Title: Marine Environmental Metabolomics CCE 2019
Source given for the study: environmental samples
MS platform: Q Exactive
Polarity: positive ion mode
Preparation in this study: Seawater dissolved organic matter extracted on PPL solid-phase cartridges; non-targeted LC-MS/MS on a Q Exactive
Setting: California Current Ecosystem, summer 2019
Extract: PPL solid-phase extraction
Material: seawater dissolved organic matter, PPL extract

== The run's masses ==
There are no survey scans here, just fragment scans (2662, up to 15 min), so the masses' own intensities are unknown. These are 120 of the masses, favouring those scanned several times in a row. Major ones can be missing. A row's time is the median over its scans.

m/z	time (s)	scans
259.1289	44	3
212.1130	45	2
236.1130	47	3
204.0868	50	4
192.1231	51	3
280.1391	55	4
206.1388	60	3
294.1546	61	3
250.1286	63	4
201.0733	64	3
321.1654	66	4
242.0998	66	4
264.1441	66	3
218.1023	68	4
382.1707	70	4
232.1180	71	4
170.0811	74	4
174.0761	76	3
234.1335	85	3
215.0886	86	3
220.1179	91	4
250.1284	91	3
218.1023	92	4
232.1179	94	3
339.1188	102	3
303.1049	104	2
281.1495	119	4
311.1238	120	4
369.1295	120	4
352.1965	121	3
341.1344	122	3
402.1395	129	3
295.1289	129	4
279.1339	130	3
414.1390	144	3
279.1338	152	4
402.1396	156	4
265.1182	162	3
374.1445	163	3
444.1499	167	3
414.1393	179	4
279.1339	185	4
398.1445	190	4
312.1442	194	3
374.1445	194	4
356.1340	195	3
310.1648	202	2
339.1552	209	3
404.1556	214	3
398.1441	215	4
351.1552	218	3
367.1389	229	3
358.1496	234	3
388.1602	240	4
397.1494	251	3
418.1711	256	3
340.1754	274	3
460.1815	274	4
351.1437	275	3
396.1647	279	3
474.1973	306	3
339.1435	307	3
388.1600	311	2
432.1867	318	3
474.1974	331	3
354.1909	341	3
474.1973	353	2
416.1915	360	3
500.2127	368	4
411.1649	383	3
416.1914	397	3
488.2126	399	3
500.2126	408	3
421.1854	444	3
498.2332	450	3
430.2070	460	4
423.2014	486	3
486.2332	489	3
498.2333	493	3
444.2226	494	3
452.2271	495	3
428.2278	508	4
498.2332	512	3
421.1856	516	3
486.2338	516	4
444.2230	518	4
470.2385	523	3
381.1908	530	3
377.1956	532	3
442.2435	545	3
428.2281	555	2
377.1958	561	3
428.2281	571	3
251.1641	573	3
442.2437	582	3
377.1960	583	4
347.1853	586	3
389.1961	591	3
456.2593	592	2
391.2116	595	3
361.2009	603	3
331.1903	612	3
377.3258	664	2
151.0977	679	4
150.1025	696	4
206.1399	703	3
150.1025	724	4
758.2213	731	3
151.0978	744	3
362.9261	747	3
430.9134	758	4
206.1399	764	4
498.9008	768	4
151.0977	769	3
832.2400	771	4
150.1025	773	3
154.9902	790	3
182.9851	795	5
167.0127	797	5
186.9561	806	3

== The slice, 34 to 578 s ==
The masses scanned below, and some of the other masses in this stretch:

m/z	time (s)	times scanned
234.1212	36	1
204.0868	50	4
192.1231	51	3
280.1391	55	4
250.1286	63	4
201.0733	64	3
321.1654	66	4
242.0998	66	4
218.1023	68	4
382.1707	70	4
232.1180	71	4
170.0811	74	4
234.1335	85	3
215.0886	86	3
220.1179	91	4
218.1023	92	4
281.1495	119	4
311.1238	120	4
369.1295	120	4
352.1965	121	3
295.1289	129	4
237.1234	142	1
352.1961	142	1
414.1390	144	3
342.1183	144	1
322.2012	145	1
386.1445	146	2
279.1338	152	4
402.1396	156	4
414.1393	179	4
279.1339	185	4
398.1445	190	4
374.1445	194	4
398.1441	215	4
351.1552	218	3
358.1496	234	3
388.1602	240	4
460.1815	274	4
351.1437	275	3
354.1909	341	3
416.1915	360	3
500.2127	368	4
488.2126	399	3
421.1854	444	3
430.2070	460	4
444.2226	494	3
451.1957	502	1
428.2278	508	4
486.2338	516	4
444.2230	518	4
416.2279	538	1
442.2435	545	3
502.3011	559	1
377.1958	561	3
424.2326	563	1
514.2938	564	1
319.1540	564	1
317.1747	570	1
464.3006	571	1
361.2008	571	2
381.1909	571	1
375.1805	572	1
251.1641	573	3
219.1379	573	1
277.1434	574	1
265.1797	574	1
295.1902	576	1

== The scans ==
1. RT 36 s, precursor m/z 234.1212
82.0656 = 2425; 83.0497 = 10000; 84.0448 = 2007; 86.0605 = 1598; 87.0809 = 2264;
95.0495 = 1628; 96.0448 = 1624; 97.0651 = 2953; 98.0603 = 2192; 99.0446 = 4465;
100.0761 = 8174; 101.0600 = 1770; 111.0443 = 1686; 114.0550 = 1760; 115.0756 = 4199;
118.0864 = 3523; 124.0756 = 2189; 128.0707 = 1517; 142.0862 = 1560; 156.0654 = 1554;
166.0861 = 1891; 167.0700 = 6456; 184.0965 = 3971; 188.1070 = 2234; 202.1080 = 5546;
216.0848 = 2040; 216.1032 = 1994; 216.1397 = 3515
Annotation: By mass alone: 142.0862 C7H12NO2+, 128.0707 C6H10NO2+, 124.0756 C7H10NO+, 118.0864 C5H12NO2+, 115.0756 C6H11O2+, 114.0550 C5H8NO2+, 111.0443 C6H7O2+, 101.0600 C5H9O2+, 100.0761 C5H10NO+, 99.0446 C5H7O2+, 98.0603 C5H8NO+, 97.0651 C6H9O+, 96.0448 C5H6NO+, 95.0495 C6H7O+, 87.0809 C5H11O+, 86.0605 C4H8NO+, 84.0448 C4H6NO+, 83.0497 C5H7O+, 82.0656 C5H8N+. Often a marker: 84.0448 (glutamate or glutamine fragment); isomers are possible.

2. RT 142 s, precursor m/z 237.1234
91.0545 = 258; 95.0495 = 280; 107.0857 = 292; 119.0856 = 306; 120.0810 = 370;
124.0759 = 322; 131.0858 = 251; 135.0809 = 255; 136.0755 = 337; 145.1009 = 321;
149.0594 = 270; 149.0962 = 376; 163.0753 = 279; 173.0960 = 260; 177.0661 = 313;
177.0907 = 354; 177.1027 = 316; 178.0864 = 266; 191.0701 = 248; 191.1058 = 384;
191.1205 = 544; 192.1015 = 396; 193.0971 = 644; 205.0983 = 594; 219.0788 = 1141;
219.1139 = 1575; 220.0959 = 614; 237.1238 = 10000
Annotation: The ion is C12H17N2O3+.
Peak assignments: 91.0545: C7H7+ loss of C5H10N2O3; 95.0495: C6H7O+ loss of C6H10N2O2; 107.0857: C8H11+ loss of C4H6N2O3; 119.0856: C9H11+ loss of C3H6N2O3; 120.0810: C8H10N+ loss of C4H7NO3; 124.0759: C7H10NO+ loss of C5H7NO2; 131.0858: C10H11+ loss of C2H6N2O3; 135.0809: C9H11O+ loss of C3H6N2O2; 136.0755: C8H10NO+ loss of C4H7NO2; 145.1009: C11H13+ loss of CH4N2O3; 149.0594: C9H9O2+ loss of C3H8N2O; 149.0962: C10H13O+ loss of C2H4N2O2; 163.0753: C10H11O2+ loss of C2H6N2O; 177.0661: C9H9N2O2+ loss of C3H8O; 177.0907: C11H13O2+ loss of CH4N2O; 177.1027: C10H13N2O+ loss of C2H4O2; 178.0864: C10H12NO2+ loss of C2H5NO; 191.0701: C11H11O3+ loss of CH6N2; 192.1015: C11H14NO2+ loss of CH3NO; 193.0971: C10H13N2O2+ loss of C2H4O; 205.0983: C11H13N2O2+ loss of CH4O; 219.1139: C12H15N2O2+ loss of H2O; 237.1238: precursor

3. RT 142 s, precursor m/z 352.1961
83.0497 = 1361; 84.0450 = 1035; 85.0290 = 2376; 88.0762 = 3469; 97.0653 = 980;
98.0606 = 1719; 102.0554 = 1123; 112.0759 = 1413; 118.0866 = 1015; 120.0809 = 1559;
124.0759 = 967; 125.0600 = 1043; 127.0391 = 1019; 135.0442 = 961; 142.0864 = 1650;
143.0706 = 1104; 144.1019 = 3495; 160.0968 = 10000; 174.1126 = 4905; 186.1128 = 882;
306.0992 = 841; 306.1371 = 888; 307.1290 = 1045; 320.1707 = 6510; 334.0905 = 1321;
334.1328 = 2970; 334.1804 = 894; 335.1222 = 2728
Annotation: Likely formula C15H29NO8 ([M+H]+, ion C15H30NO8+). Likely class: Organooxygen compounds.
Peak assignments: 83.0497: C5H7O+; 84.0450: C4H6NO+; 85.0290: C4H5O2+; 88.0762: C4H10NO+; 97.0653: C6H9O+; 98.0606: C5H8NO+; 102.0554: C4H8NO2+; 112.0759: C6H10NO+; 118.0866: C5H12NO2+; 120.0809: C8H10N+; 124.0759: C7H10NO+; 125.0600: C7H9O2+; 127.0391: C6H7O3+; 135.0442: C8H7O2+; 142.0864: C7H12NO2+; 143.0706: C7H11O3+; 144.1019: C7H14NO2+; 160.0968: C7H14NO3+ loss of C8H16O5; 174.1126: C8H16NO3+ loss of C7H14O5; 186.1128: C9H16NO3+ loss of C6H14O5; 320.1707: C14H26NO7+ loss of CH4O

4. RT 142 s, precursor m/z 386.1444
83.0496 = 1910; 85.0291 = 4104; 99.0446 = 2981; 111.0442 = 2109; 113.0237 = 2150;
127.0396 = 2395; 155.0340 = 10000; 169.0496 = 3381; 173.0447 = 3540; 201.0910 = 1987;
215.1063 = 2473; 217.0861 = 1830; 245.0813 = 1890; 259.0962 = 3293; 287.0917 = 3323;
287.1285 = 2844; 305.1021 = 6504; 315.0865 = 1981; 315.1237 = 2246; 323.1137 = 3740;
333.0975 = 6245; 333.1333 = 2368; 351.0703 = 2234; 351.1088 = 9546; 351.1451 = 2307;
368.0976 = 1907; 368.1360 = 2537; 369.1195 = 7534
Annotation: The ion is C17H24NO9+.
Peak assignments: 83.0496: C5H7O+; 85.0291: C4H5O2+; 99.0446: C5H7O2+; 111.0442: C6H7O2+; 113.0237: C5H5O3+; 127.0396: C6H7O3+; 155.0340: C7H7O4+; 169.0496: C8H9O4+; 173.0447: C7H9O5+; 201.0910: C13H13O2+ loss of C4H11NO7; 215.1063: C14H15O2+ loss of C3H9NO7; 217.0861: C13H13O3+ loss of C4H11NO6; 245.0813: C14H13O4+; 259.0962: C15H15O4+; 287.0917: C16H15O5+; 305.1021: C16H17O6+; 315.0865: C17H15O6+; 323.1137: C16H19O7+ loss of CH5NO2; 333.0975: C17H17O7+ loss of 2 H2O + NH3; 351.1088: C17H19O8+ loss of H2O + NH3; 369.1195: C17H21O9+ loss of NH3

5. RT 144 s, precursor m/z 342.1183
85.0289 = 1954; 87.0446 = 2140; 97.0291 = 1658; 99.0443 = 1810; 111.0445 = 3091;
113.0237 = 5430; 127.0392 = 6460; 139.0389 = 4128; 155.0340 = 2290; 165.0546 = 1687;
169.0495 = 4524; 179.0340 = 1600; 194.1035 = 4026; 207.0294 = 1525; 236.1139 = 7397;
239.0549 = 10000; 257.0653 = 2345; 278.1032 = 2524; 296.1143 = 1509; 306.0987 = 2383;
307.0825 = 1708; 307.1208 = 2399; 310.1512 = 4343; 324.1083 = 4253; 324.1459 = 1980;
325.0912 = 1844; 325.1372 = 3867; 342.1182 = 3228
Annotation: The ion is C15H20NO8+.
Peak assignments: 85.0289: C4H5O2+; 87.0446: C4H7O2+; 97.0291: C5H5O2+; 99.0443: C5H7O2+; 111.0445: C6H7O2+; 113.0237: C5H5O3+; 127.0392: C6H7O3+; 139.0389: C7H7O3+; 155.0340: C7H7O4+ loss of C8H13NO4; 165.0546: C9H9O3+ loss of C6H11NO5; 169.0495: C8H9O4+ loss of C7H11NO4; 179.0340: C9H7O4+ loss of C6H13NO4; 194.1035: C7H16NO5+ loss of C8H4O3; 207.0294: C10H7O5+ loss of C5H13NO3; 239.0549: C11H11O6+ loss of C4H9NO2; 257.0653: C11H13O7+ loss of C4H7NO; 278.1032: C14H16NO5+ loss of CH2O2 + H2O; 296.1143: C14H18NO6+ loss of CH2O2; 306.0987: C15H16NO6+ loss of 2 H2O; 307.0825: C15H15O7+ loss of H2O + NH3; 324.1083: C15H18NO7+ loss of H2O; 342.1182: precursor

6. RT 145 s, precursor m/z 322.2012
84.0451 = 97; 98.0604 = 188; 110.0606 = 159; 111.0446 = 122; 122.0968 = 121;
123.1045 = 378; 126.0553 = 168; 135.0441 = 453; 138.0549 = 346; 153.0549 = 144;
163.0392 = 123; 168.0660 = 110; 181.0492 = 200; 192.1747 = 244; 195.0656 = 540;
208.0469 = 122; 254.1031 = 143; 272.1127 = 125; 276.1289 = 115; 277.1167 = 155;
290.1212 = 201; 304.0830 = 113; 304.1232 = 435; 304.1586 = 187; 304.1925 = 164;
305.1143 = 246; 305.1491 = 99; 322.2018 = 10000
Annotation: The ion is C18H28NO4+.
Peak assignments: 84.0451: C4H6NO+; 98.0604: C5H8NO+; 110.0606: C6H8NO+; 111.0446: C6H7O2+; 122.0968: C8H12N+; 126.0553: C6H8NO2+ loss of C12H20O2; 135.0441: C8H7O2+ loss of C10H21NO2; 138.0549: C7H8NO2+ loss of C11H20O2; 153.0549: C8H9O3+ loss of C10H19NO; 163.0392: C9H7O3+ loss of C9H21NO; 168.0660: C8H10NO3+ loss of C10H18O; 181.0492: C9H9O4+ loss of C9H19N; 192.1747: C13H22N+ loss of C5H6O4; 195.0656: C10H11O4+ loss of C8H17N; 322.2018: precursor

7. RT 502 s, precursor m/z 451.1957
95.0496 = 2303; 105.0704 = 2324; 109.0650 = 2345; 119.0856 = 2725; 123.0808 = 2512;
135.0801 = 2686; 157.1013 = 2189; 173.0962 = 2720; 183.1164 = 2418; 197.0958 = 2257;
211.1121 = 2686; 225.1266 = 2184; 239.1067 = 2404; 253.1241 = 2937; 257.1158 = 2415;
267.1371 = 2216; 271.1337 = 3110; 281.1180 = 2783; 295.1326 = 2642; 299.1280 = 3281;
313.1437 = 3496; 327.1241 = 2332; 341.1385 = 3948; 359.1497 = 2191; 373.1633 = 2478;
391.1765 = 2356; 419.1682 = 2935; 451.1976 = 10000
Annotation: Ion formula probably C23H31O9+.
Peak assignments: 95.0496: C6H7O+; 105.0704: C8H9+; 109.0650: C7H9O+; 119.0856: C9H11+; 123.0808: C8H11O+; 135.0801: C9H11O+; 157.1013: C12H13+; 173.0962: C12H13O+; 183.1164: C14H15+; 197.0958: C14H13O+; 211.1121: C15H15O+; 239.1067: C16H15O2+; 271.1337: C17H19O3+ loss of C6H12O6; 299.1280: C18H19O4+ loss of C5H12O5; 313.1437: C19H21O4+ loss of C4H10O5; 341.1385: C20H21O5+; 359.1497: C20H23O6+ loss of C3H8O3; 391.1765: C21H27O7+ loss of C2H4O2; 451.1976: precursor

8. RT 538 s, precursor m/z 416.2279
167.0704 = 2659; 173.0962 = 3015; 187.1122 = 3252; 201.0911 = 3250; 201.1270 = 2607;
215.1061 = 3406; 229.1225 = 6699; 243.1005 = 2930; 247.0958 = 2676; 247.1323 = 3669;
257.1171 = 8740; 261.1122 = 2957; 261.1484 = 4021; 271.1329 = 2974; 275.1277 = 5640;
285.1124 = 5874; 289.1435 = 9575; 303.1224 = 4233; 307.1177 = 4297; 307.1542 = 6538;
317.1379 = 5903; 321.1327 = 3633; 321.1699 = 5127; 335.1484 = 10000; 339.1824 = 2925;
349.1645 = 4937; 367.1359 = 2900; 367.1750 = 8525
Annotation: Likely formula C20H30O8 ([M+NH4]+, ion C20H34NO8+).
Peak assignments: 167.0704: C9H11O3+; 173.0962: C12H13O+; 187.1122: C13H15O+; 201.0911: C13H13O2+; 201.1270: C14H17O+; 271.1329: C17H19O3+; 285.1124: C17H17O4+; 289.1435: C17H21O4+; 303.1224: C17H19O5+; 307.1542: C17H23O5+; 321.1699: C18H25O5+; 349.1645: C19H25O6+; 367.1750: C19H27O7+

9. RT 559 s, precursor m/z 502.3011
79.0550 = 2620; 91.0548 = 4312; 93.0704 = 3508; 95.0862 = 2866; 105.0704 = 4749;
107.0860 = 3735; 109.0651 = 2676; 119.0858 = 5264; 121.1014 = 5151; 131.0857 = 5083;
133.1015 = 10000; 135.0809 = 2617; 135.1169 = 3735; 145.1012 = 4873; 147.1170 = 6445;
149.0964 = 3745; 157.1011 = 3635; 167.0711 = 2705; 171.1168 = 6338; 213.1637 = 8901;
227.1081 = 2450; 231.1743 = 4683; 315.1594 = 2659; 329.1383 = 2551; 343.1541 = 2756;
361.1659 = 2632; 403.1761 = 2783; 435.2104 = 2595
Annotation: Likely formula C25H40O9 ([M+NH4]+, ion C25H44NO9+).
Peak assignments: 79.0550: C6H7+; 91.0548: C7H7+; 93.0704: C7H9+; 95.0862: C7H11+; 105.0704: C8H9+; 107.0860: C8H11+; 109.0651: C7H9O+; 119.0858: C9H11+; 121.1014: C9H13+; 131.0857: C10H11+; 133.1015: C10H13+; 135.0809: C9H11O+; 135.1169: C10H15+; 145.1012: C11H13+; 147.1170: C11H15+; 149.0964: C10H13O+; 157.1011: C12H13+; 167.0711: C9H11O3+; 171.1168: C13H15+; 213.1637: C16H21+; 227.1081: C15H15O2+; 231.1743: C16H23O+

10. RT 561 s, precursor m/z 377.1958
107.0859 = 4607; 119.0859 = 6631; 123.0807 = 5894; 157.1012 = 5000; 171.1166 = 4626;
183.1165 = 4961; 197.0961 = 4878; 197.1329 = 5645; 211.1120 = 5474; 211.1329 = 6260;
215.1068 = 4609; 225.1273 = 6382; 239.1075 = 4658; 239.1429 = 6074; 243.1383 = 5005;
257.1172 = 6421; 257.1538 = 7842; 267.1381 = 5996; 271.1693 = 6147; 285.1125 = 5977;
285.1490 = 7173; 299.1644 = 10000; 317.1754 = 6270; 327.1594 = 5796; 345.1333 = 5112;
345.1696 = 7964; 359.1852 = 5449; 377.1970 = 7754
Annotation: The ion is C21H29O6+.
Peak assignments: 107.0859: C8H11+; 119.0859: C9H11+; 123.0807: C8H11O+; 157.1012: C12H13+; 171.1166: C13H15+; 183.1165: C14H15+ loss of C7H14O6; 197.0961: C14H13O+ loss of C7H16O5; 197.1329: C15H17+ loss of C6H12O6; 211.1120: C15H15O+ loss of C6H14O5; 211.1329: C12H19O3+ loss of C9H10O3; 215.1068: C14H15O2+ loss of C7H14O4; 225.1273: C16H17O+ loss of C5H12O5; 239.1429: C17H19O+ loss of C4H10O5; 243.1383: C16H19O2+ loss of C5H10O4; 257.1172: C16H17O3+ loss of C5H12O3; 257.1538: C17H21O2+ loss of C4H8O4; 267.1381: C18H19O2+; 271.1693: C18H23O2+ loss of C3H6O4; 285.1490: C18H21O3+ loss of C3H8O3; 299.1644: C19H23O3+ loss of C2H6O3; 317.1754: C19H25O4+ loss of C2H4O2; 327.1594: C20H23O4+; 345.1696: C20H25O5+ loss of CH4O; 359.1852: C21H27O5+ loss of H2O; 377.1970: precursor

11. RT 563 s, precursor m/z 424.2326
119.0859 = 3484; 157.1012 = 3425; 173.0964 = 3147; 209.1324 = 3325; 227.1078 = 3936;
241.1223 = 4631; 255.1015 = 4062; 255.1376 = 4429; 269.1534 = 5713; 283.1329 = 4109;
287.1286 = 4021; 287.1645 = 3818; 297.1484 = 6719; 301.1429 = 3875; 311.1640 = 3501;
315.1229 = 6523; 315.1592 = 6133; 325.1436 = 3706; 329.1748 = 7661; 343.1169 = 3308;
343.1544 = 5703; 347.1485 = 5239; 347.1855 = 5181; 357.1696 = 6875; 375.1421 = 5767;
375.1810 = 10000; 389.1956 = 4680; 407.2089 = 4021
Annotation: Likely formula C22H30O7 ([M+NH4]+, ion C22H34NO7+).
Peak assignments: 119.0859: C9H11+; 157.1012: C12H13+; 173.0964: C12H13O+; 209.1324: C16H17+; 227.1078: C15H15O2+; 287.1645: C18H23O3+ loss of C4H11NO4; 297.1484: C19H21O3+; 311.1640: C20H23O3+; 315.1592: C19H23O4+; 325.1436: C20H21O4+; 329.1748: C20H25O4+; 343.1544: C20H23O5+; 347.1855: C20H27O5+ loss of C2H7NO2; 357.1696: C21H25O5+; 375.1810: C21H27O6+; 389.1956: C22H29O6+ loss of H2O + NH3

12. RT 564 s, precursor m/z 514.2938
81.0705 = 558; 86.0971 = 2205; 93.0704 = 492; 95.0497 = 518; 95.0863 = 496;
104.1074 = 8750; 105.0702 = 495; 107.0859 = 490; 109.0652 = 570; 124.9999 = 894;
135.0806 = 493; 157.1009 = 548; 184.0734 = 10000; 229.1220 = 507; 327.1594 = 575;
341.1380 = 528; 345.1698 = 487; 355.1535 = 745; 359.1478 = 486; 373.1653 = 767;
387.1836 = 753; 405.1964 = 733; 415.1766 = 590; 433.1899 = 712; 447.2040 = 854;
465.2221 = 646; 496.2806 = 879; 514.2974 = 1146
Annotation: Fragments are those of a lysophosphatidylcholine. Mass fits LPC 18:5, C26H44NO7P, as [M+H]+.
Peak assignments: 81.0705: C6H9+; 86.0971: C5H12N+; 93.0704: C7H9+; 95.0497: C6H7O+; 95.0863: C7H11+; 104.1074: C5H14NO+; 105.0702: C8H9+; 107.0859: C8H11+; 109.0652: C7H9O+; 124.9999: C2H6O4P+; 135.0806: C9H11O+; 157.1009: C12H13+; 184.0734: C5H15NO4P+; 229.1220: C15H17O2+; 514.2974: precursor

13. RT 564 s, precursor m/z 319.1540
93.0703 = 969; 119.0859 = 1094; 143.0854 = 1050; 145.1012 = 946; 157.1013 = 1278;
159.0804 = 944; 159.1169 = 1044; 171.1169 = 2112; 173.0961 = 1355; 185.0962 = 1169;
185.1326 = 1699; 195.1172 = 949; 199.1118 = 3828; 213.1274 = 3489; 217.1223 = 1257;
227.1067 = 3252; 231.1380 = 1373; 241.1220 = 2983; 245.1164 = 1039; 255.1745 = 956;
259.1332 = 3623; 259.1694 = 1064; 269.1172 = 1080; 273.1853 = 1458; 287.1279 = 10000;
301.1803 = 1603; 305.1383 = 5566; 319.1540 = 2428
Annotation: The ion is C18H23O5+.
Peak assignments: 93.0703: C7H9+; 119.0859: C9H11+; 143.0854: C11H11+ loss of C7H12O5; 145.1012: C11H13+ loss of C7H10O5; 157.1013: C12H13+ loss of C6H10O5; 159.0804: C11H11O+ loss of C7H12O4; 159.1169: C12H15+ loss of C6H8O5; 171.1169: C13H15+ loss of C5H8O5; 173.0961: C12H13O+ loss of C6H10O4; 185.0962: C13H13O+ loss of C5H10O4; 185.1326: C14H17+ loss of C4H6O5; 195.1172: C15H15+ loss of C3H8O5; 199.1118: C14H15O+ loss of C4H8O4; 213.1274: C15H17O+ loss of C3H6O4; 217.1223: C14H17O2+ loss of C4H6O3; 227.1067: C15H15O2+ loss of C3H8O3; 231.1380: C15H19O2+ loss of C3H4O3; 241.1220: C16H17O2+ loss of C2H6O3; 259.1332: C16H19O3+ loss of C2H4O2; 269.1172: C17H17O3+; 287.1279: C17H19O4+ loss of CH4O; 305.1383: C17H21O5+ loss of CH2; 319.1540: precursor

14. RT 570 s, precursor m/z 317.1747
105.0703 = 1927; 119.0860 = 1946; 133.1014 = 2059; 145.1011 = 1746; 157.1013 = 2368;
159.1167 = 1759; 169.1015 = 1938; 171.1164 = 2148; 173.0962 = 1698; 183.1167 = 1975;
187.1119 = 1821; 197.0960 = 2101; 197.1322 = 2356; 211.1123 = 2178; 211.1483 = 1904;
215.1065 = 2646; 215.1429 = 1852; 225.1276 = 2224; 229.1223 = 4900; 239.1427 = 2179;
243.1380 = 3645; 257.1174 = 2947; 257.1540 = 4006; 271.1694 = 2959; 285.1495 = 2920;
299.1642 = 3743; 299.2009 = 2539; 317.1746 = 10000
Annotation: The ion is C19H25O4+.
Peak assignments: 105.0703: C8H9+; 119.0860: C9H11+ loss of C10H14O4; 133.1014: C10H13+ loss of C9H12O4; 145.1011: C11H13+ loss of C8H12O4; 157.1013: C12H13+ loss of C7H12O4; 159.1167: C12H15+ loss of C7H10O4; 169.1015: C13H13+ loss of C6H12O4; 171.1164: C13H15+ loss of C6H10O4; 173.0962: C12H13O+ loss of C7H12O3; 183.1167: C14H15+ loss of C5H10O4; 187.1119: C13H15O+ loss of C6H10O3; 197.0960: C14H13O+ loss of C5H12O3; 197.1322: C15H17+ loss of C4H8O4; 211.1123: C15H15O+ loss of C4H10O3; 211.1483: C16H19+ loss of C3H6O4; 215.1065: C14H15O2+ loss of C5H10O2; 215.1429: C15H19O+ loss of C4H6O3; 225.1276: C16H17O+ loss of C3H8O3; 229.1223: C15H17O2+ loss of C4H8O2; 239.1427: C17H19O+ loss of C2H6O3; 243.1380: C16H19O2+ loss of C3H6O2; 257.1174: C16H17O3+ loss of C3H8O; 257.1540: C17H21O2+ loss of C2H4O2; 271.1694: C18H23O2+ loss of CH2O2; 285.1495: C18H21O3+ loss of CH4O; 299.1642: C19H23O3+ loss of H2O; 317.1746: precursor

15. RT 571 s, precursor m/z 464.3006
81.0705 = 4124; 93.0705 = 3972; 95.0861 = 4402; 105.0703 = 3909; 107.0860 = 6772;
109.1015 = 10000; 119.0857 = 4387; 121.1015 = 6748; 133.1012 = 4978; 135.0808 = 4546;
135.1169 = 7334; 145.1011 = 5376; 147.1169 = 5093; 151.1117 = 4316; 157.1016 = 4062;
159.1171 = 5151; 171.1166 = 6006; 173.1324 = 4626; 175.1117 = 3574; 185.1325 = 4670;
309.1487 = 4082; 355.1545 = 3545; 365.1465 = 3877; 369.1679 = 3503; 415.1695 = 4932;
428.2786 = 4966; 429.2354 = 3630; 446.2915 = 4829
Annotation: The ion is C26H42NO6+.
Peak assignments: 81.0705: C6H9+; 93.0705: C7H9+; 95.0861: C7H11+; 105.0703: C8H9+; 107.0860: C8H11+; 109.1015: C8H13+; 119.0857: C9H11+; 121.1015: C9H13+; 133.1012: C10H13+; 135.0808: C9H11O+; 135.1169: C10H15+; 145.1011: C11H13+; 147.1169: C11H15+; 151.1117: C10H15O+; 157.1016: C12H13+; 159.1171: C12H15+; 171.1166: C13H15+; 173.1324: C13H17+; 175.1117: C12H15O+; 185.1325: C14H17+; 446.2915: C26H40NO5+ loss of H2O

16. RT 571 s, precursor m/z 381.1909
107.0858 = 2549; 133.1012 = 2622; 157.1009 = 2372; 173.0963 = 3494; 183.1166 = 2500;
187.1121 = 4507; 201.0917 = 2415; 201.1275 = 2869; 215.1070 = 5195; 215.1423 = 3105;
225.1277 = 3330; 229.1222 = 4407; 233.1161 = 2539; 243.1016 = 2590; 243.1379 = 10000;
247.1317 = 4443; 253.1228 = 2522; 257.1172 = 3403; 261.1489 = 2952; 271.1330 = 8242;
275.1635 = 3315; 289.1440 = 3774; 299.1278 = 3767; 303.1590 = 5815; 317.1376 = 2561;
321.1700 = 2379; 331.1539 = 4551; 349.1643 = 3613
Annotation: Likely formula C20H28O7 ([M+H]+, ion C20H29O7+).
Peak assignments: 107.0858: C8H11+; 133.1012: C10H13+; 157.1009: C12H13+; 173.0963: C12H13O+; 183.1166: C14H15+ loss of C6H14O7; 187.1121: C13H15O+ loss of C7H14O6; 201.0917: C13H13O2+ loss of C7H16O5; 201.1275: C14H17O+ loss of C6H12O6; 215.1070: C14H15O2+ loss of C6H14O5; 229.1222: C15H17O2+ loss of C5H12O5; 243.1379: C16H19O2+ loss of C4H10O5; 253.1228: C17H17O2+; 261.1489: C16H21O3+ loss of C4H8O4; 271.1330: C17H19O3+; 289.1440: C17H21O4+ loss of C3H8O3; 299.1278: C18H19O4+; 303.1590: C18H23O4+ loss of C2H6O3; 321.1700: C18H25O5+ loss of C2H4O2; 331.1539: C19H23O5+; 349.1643: C19H25O6+ loss of CH4O

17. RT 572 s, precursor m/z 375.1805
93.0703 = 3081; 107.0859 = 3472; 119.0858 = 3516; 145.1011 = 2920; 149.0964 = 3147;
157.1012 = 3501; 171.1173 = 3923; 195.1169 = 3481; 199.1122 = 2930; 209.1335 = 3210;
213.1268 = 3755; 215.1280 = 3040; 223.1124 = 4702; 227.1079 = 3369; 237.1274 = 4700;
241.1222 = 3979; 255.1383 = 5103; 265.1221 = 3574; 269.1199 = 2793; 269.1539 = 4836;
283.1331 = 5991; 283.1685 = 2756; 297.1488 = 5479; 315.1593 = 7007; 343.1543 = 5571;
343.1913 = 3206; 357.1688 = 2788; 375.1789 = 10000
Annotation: The ion is C21H27O6+.
Peak assignments: 93.0703: C7H9+; 107.0859: C8H11+; 119.0858: C9H11+; 145.1011: C11H13+; 149.0964: C10H13O+; 157.1012: C12H13+; 171.1173: C13H15+; 195.1169: C15H15+ loss of C6H12O6; 199.1122: C14H15O+ loss of C7H12O5; 209.1335: C16H17+ loss of C5H10O6; 213.1268: C15H17O+ loss of C6H10O5; 215.1280: C11H19O4+ loss of C10H8O2; 223.1124: C16H15O+ loss of C5H12O5; 227.1079: C15H15O2+ loss of C6H12O4; 237.1274: C17H17O+ loss of C4H10O5; 241.1222: C16H17O2+ loss of C5H10O4; 255.1383: C17H19O2+ loss of C4H8O4; 265.1221: C18H17O2+; 269.1539: C18H21O2+ loss of C3H6O4; 283.1331: C18H19O3+ loss of C3H8O3; 297.1488: C19H21O3+ loss of C2H6O3; 315.1593: C19H23O4+ loss of C2H4O2; 343.1543: C20H23O5+ loss of CH4O; 375.1789: precursor

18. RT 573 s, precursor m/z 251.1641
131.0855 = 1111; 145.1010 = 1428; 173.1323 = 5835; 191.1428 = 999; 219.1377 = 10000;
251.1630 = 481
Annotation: The ion is C15H23O3+.
Peak assignments: 131.0855: C10H11+ loss of C5H12O3; 145.1010: C11H13+ loss of C4H10O3; 173.1323: C13H17+ loss of C2H6O3; 191.1428: C13H19O+ loss of C2H4O2; 219.1377: C14H19O2+ loss of CH4O; 251.1630: precursor

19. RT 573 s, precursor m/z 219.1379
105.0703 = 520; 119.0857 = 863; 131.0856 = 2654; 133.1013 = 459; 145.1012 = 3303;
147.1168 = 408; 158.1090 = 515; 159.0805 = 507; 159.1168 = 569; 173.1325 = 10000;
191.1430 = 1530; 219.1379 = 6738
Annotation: The ion is C14H19O2+.
Peak assignments: 105.0703: C8H9+ loss of C6H10O2; 119.0857: C9H11+ loss of C5H8O2; 131.0856: C10H11+ loss of C4H8O2; 133.1013: C10H13+ loss of C4H6O2; 145.1012: C11H13+ loss of C3H6O2; 147.1168: C11H15+ loss of C3H4O2; 159.0805: C11H11O+ loss of C3H8O; 159.1168: C12H15+ loss of C2H4O2; 173.1325: C13H17+ loss of CH2O2; 191.1430: C13H19O+ loss of CO; 219.1379: precursor

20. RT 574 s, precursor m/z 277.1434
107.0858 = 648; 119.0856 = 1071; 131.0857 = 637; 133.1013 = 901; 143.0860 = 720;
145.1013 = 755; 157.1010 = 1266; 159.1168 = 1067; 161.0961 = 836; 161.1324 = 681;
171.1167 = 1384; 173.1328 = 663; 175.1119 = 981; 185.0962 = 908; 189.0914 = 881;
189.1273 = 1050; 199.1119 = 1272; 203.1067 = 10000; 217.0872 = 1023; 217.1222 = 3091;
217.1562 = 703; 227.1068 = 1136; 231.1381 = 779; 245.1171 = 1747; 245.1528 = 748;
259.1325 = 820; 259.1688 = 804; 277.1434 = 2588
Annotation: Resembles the [M+H]+ spectrum of 9-(hydroxymethyl)-3,6-dimethyl-3,3a,4,5,9a,9b-hexahydroazuleno[4,5-b]furan-2,7-dione (CC1=C2C(=O)C=C(CO)C2C2OC(=O)C(C)C2CC1, m/z 263.1278); the precursor differs by +CH2. So [M+H]+ of C16H20O4. The formula is firmer than the structure.
Peak assignments: 107.0858: C8H11+ loss of C8H10O4; 119.0856: C9H11+ loss of C7H10O4; 131.0857: C10H11+ loss of C6H10O4; 133.1013: C10H13+ loss of C6H8O4; 143.0860: C11H11+ loss of C5H10O4; 145.1013: C11H13+ loss of C5H8O4; 157.1010: C12H13+ loss of C4H8O4; 159.1168: C12H15+ loss of C4H6O4; 161.0961: C11H13O+ loss of C5H8O3; 161.1324: C12H17+ loss of C4H4O4; 171.1167: C13H15+ loss of C3H6O4; 173.1328: C13H17+ loss of C3H4O4; 175.1119: C12H15O+ loss of C4H6O3; 185.0962: C13H13O+ loss of C3H8O3; 189.0914: C12H13O2+ loss of C4H8O2; 189.1273: C13H17O+ loss of C3H4O3; 199.1119: C14H15O+ loss of C2H6O3; 203.1067: C13H15O2+ loss of C3H6O2; 217.0872: C13H13O3+ loss of C3H8O; 217.1222: C14H17O2+ loss of C2H4O2; 227.1068: C15H15O2+; 231.1381: C15H19O2+ loss of CH2O2; 245.1171: C15H17O3+ loss of CH4O; 259.1325: C16H19O3+ loss of H2O; 277.1434: precursor

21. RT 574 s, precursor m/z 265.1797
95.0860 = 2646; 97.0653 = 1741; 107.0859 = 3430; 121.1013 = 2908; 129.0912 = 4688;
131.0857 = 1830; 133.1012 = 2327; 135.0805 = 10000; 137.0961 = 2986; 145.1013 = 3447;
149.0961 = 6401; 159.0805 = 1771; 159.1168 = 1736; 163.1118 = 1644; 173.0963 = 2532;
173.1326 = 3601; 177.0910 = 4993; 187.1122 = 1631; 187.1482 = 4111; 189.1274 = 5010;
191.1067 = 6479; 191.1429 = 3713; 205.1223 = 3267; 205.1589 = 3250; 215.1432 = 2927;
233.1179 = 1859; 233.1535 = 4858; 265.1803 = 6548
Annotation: The ion is C16H25O3+.
Peak assignments: 95.0860: C7H11+ loss of C9H14O3; 97.0653: C6H9O+ loss of C10H16O2; 107.0859: C8H11+ loss of C8H14O3; 121.1013: C9H13+ loss of C7H12O3; 129.0912: C7H13O2+ loss of C9H12O; 131.0857: C10H11+ loss of C6H14O3; 133.1012: C10H13+ loss of C6H12O3; 135.0805: C9H11O+ loss of C7H14O2; 137.0961: C9H13O+ loss of C7H12O2; 145.1013: C11H13+ loss of C5H12O3; 149.0961: C10H13O+ loss of C6H12O2; 159.1168: C12H15+ loss of C4H10O3; 163.1118: C11H15O+ loss of C5H10O2; 173.1326: C13H17+ loss of C3H8O3; 177.0910: C11H13O2+ loss of C5H12O; 187.1122: C13H15O+; 187.1482: C14H19+ loss of C2H6O3; 189.1274: C13H17O+ loss of C3H8O2; 191.1067: C12H15O2+ loss of C4H10O; 191.1429: C13H19O+ loss of C3H6O2; 205.1223: C13H17O2+ loss of C3H8O; 205.1589: C14H21O+ loss of C2H4O2; 215.1432: C15H19O+; 233.1535: C15H21O2+ loss of CH4O; 265.1803: precursor

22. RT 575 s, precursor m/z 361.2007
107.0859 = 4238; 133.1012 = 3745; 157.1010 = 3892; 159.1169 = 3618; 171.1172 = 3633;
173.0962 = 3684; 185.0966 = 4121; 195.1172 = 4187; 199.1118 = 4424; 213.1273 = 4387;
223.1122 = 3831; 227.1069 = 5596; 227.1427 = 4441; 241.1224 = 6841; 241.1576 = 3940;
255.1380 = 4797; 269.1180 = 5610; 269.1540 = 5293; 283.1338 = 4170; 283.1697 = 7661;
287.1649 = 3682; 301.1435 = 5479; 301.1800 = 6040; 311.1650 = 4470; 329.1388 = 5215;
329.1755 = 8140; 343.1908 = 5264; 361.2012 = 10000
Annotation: The ion is C21H29O5+.
Peak assignments: 107.0859: C8H11+; 133.1012: C10H13+; 157.1010: C12H13+; 159.1169: C12H15+; 171.1172: C13H15+ loss of C8H14O5; 173.0962: C12H13O+ loss of C9H16O4; 185.0966: C13H13O+ loss of C8H16O4; 195.1172: C15H15+ loss of C6H14O5; 199.1118: C14H15O+ loss of C7H14O4; 213.1273: C15H17O+ loss of C6H12O4; 227.1069: C15H15O2+ loss of C6H14O3; 227.1427: C16H19O+ loss of C5H10O4; 241.1224: C16H17O2+ loss of C5H12O3; 255.1380: C17H19O2+ loss of C4H10O3; 269.1540: C18H21O2+ loss of C3H8O3; 283.1338: C18H19O3+; 283.1697: C19H23O2+ loss of C2H6O3; 287.1649: C18H23O3+ loss of C3H6O2; 301.1435: C18H21O4+ loss of C3H8O; 301.1800: C19H25O3+ loss of C2H4O2; 311.1650: C20H23O3+; 329.1755: C20H25O4+ loss of CH4O; 343.1908: C21H27O4+ loss of H2O; 361.2012: precursor

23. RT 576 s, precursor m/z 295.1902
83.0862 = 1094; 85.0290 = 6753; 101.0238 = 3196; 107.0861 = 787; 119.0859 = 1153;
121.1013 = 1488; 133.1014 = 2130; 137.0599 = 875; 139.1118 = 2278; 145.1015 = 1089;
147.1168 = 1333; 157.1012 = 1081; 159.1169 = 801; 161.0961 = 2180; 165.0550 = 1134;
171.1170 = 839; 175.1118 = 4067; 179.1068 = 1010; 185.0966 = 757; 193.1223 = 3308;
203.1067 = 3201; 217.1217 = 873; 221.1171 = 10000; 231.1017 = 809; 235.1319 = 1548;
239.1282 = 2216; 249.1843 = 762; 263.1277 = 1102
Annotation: Likely formula C17H26O4 ([M+H]+, ion C17H27O4+).
Peak assignments: 83.0862: C6H11+; 85.0290: C4H5O2+; 101.0238: C4H5O3+ loss of C13H22O; 107.0861: C8H11+ loss of C9H16O4; 119.0859: C9H11+ loss of C8H16O4; 121.1013: C9H13+ loss of C8H14O4; 133.1014: C10H13+ loss of C7H14O4; 137.0599: C8H9O2+ loss of C9H18O2; 139.1118: C9H15O+ loss of C8H12O3; 145.1015: C11H13+ loss of C6H14O4; 147.1168: C11H15+ loss of C6H12O4; 157.1012: C12H13+; 159.1169: C12H15+ loss of C5H12O4; 161.0961: C11H13O+ loss of C6H14O3; 165.0550: C9H9O3+ loss of C8H18O; 175.1118: C12H15O+ loss of C5H12O3; 179.1068: C11H15O2+ loss of C6H12O2; 193.1223: C12H17O2+ loss of C5H10O2; 221.1171: C13H17O3+ loss of C4H10O; 239.1282: C13H19O4+ loss of C4H8

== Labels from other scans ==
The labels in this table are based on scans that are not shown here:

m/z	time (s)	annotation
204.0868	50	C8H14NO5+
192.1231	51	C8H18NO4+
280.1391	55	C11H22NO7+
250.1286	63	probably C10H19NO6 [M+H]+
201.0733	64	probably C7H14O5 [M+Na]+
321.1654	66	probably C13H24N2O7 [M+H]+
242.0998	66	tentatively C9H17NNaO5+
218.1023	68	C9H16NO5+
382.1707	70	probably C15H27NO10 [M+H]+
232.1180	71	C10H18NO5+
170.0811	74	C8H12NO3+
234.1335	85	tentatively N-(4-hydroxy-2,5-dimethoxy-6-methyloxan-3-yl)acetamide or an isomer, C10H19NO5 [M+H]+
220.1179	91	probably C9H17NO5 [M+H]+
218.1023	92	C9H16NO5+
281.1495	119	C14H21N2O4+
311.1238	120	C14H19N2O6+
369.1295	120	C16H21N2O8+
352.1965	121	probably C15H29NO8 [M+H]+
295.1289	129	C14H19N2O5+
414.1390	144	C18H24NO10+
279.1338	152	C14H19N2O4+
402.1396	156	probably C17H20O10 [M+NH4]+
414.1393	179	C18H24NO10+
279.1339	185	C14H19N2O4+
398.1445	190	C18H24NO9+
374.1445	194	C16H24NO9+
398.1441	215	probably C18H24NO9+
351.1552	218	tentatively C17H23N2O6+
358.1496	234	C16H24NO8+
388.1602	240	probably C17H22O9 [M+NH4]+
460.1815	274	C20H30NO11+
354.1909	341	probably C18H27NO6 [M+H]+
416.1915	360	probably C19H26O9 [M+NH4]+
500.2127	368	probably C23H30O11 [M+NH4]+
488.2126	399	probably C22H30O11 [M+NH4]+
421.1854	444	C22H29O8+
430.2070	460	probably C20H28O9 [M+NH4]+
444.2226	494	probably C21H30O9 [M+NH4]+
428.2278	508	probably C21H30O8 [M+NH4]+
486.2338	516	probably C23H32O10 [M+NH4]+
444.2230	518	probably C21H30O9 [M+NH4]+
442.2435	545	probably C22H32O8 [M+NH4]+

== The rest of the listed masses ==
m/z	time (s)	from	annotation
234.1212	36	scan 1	not assigned
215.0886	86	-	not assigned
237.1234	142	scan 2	C12H17N2O3+
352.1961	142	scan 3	probably C15H29NO8 [M+H]+
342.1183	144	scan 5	C15H20NO8+
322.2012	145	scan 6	C18H28NO4+
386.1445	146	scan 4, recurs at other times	C17H24NO9+ (perhaps background, or a peak's tail)
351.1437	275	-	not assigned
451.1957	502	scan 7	tentatively C23H31O9+
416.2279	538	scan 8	probably C20H30O8 [M+NH4]+
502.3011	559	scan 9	probably C25H40O9 [M+NH4]+
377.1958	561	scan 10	C21H29O6+
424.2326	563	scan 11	probably C22H30O7 [M+NH4]+
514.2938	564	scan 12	LPC 18:5, C26H44NO7P [M+H]+
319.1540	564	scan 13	C18H23O5+
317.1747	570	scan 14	C19H25O4+
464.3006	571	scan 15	C26H42NO6+
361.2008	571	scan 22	C21H29O5+
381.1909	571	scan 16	probably C20H28O7 [M+H]+
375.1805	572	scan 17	C21H27O6+
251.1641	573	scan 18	C15H23O3+
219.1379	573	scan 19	C14H19O2+
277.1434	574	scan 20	probably C16H20O4 [M+H]+
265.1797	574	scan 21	C16H25O3+
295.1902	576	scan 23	probably C17H26O4 [M+H]+